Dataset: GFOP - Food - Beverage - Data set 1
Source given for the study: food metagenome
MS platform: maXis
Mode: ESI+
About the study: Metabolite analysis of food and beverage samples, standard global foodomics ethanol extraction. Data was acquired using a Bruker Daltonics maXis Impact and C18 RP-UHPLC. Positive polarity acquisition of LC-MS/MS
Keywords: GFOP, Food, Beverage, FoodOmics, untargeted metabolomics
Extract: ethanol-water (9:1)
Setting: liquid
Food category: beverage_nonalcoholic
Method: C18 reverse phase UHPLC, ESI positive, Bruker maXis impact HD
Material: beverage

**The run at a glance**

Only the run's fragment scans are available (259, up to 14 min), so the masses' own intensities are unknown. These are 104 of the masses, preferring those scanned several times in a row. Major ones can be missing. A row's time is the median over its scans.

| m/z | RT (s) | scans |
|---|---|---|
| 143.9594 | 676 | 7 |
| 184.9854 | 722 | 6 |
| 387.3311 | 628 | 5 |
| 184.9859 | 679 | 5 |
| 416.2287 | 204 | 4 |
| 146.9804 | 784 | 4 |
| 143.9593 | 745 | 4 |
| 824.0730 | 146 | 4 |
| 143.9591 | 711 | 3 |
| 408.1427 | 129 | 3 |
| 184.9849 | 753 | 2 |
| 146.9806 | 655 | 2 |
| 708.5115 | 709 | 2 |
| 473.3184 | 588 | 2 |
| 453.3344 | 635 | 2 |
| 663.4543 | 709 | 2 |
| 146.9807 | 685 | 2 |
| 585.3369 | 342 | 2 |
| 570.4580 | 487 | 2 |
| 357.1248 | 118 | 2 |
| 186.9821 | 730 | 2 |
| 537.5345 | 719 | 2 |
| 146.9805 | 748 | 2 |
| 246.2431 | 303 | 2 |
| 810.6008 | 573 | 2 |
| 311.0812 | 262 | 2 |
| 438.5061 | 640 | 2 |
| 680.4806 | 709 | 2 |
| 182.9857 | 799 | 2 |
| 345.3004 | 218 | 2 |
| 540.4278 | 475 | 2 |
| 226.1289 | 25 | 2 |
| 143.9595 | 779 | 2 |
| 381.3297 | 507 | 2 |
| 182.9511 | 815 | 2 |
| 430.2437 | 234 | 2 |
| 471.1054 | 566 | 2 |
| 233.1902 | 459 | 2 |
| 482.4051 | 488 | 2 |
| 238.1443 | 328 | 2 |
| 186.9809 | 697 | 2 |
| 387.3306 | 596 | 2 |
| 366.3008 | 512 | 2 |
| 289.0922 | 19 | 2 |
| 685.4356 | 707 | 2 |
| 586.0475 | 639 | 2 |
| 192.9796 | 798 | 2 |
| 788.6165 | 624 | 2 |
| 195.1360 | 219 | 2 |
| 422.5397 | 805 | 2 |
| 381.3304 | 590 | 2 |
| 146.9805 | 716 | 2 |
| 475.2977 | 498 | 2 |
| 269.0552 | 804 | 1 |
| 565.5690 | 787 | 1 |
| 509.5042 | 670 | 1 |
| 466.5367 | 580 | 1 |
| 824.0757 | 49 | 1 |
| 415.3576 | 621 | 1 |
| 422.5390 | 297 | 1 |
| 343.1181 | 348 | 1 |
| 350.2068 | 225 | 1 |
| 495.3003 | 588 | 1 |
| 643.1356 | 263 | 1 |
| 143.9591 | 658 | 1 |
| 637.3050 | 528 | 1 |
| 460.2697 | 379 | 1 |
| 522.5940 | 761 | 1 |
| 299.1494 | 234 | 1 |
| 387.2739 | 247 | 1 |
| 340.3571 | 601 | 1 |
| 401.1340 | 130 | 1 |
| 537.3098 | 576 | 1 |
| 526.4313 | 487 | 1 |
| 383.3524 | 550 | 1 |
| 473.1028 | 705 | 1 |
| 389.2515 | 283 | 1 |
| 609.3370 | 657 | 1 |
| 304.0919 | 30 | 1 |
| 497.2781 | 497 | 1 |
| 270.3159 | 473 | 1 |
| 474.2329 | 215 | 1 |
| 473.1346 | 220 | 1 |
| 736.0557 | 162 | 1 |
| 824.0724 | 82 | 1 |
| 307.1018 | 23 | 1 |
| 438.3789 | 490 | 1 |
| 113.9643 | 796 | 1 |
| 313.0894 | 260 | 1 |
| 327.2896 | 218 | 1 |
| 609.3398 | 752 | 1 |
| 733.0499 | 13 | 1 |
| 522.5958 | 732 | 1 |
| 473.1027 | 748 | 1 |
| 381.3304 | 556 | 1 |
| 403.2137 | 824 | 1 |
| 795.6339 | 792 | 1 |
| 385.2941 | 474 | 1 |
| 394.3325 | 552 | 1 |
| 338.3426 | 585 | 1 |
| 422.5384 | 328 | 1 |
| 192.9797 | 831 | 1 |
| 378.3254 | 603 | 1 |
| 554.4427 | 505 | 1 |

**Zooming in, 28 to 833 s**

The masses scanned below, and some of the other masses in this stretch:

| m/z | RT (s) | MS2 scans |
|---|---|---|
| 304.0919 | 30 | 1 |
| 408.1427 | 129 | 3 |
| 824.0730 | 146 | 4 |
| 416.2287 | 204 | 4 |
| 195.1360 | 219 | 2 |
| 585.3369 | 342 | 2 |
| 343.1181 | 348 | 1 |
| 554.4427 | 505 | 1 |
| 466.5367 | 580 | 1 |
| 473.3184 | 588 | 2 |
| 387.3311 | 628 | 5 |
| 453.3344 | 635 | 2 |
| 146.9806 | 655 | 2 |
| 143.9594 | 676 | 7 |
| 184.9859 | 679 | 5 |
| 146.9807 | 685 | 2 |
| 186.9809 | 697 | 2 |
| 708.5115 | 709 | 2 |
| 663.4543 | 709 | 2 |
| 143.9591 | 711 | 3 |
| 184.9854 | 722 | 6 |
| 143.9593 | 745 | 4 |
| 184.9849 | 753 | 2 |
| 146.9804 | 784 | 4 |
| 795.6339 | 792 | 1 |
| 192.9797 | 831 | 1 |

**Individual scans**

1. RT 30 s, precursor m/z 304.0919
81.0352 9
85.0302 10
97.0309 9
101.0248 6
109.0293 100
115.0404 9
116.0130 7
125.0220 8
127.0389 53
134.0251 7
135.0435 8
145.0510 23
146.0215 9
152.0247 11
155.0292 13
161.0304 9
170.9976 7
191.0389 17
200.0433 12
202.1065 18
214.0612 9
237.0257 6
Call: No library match. No confident formula. Low-mass fragments fit 145.0510 C7H5N4+, 127.0389 C6H7O3+, 109.0293 C6H5O2+.

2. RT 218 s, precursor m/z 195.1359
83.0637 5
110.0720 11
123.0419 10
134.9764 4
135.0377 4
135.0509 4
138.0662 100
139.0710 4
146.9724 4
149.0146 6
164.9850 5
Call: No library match. No confident formula. Low-mass fragments fit 138.0662 C6H8N3O+, 110.0720 C5H8N3+.

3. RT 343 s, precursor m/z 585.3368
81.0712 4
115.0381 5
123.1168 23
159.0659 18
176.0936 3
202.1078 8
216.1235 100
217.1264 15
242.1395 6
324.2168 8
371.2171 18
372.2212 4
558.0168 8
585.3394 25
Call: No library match. No confident formula. Low-mass fragments fit 159.0659 C7H11O4+, 123.1168 C9H15+.

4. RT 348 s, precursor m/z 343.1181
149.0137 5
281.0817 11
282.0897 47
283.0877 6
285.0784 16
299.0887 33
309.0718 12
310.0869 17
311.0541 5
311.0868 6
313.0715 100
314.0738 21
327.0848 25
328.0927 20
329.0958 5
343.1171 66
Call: Tentatively 6-Demethoxytangeretin, COc1ccc(-c2cc(=O)c3c(OC)cc(OC)c(OC)c3o2)cc1 or a related isomer (C19H18O6, [M+H]+). Another ion of the same compound would help confirm this.
Peak formulas, by exact mass:
- 281.0817 C17H13O4+ loss of C2H6O2
- 282.0897 C17H14O4+•
- 313.0715 C17H13O6+ loss of C2H6
- 343.1171 C19H19O6+ precursor

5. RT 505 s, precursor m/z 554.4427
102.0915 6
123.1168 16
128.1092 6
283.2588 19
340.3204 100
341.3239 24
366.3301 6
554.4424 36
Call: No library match. No confident formula. Low-mass fragments fit 123.1168 C9H15+, 102.0915 C5H12NO+.

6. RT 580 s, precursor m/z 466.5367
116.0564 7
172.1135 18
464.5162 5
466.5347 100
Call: Tentative composition C32H68N+. This scan alone may not settle the call.

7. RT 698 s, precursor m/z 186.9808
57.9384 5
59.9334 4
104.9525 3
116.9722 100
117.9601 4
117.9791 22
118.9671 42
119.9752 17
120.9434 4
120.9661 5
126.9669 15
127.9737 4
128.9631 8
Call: Likely inorganic or metal-containing ion.

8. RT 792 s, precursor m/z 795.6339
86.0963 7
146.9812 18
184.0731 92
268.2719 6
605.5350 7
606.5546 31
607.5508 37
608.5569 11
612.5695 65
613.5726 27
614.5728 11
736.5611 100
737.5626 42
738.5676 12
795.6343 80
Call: Tentative composition C44H89N2NaO6P+.
Peak formulas, by exact mass:
- 86.0963 C5H12N+
- 612.5695 C39H75NNaO2+ loss of C5H14NO4P
- 736.5611 C41H80NNaO6P+ loss of C3H9N
- 795.6343 C44H89N2NaO6P+ precursor

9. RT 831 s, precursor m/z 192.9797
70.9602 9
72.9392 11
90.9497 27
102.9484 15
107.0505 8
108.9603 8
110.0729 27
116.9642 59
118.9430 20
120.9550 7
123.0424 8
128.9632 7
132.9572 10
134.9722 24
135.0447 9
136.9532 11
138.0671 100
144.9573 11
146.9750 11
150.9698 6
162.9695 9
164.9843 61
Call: Likely inorganic or metal-containing ion.

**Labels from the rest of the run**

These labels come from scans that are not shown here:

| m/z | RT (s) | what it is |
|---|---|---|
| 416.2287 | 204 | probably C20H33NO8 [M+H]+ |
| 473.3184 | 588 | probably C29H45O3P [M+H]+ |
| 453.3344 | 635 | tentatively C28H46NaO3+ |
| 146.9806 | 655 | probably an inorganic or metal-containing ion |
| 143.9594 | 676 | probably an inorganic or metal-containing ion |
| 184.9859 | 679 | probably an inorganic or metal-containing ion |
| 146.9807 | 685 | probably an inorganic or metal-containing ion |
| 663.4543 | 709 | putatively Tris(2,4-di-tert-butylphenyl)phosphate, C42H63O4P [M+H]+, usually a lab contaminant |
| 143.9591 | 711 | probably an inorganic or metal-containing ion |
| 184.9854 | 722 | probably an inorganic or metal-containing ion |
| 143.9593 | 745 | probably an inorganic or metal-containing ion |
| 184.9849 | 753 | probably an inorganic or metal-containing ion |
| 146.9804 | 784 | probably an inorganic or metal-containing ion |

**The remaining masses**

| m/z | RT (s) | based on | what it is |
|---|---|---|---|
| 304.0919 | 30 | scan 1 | not assigned |
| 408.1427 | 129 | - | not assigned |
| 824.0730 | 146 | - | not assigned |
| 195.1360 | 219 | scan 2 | not assigned |
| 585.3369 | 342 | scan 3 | not assigned |
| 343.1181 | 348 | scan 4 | tentatively 6-Demethoxytangeretin or an isomer, C19H18O6 [M+H]+ |
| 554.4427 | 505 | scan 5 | not assigned |
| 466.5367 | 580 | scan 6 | tentatively C32H68N+ |
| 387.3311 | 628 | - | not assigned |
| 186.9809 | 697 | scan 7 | probably an inorganic or metal-containing ion |
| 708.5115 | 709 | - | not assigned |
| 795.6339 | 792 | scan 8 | tentatively C44H89N2NaO6P+ |
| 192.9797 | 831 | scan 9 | probably an inorganic or metal-containing ion |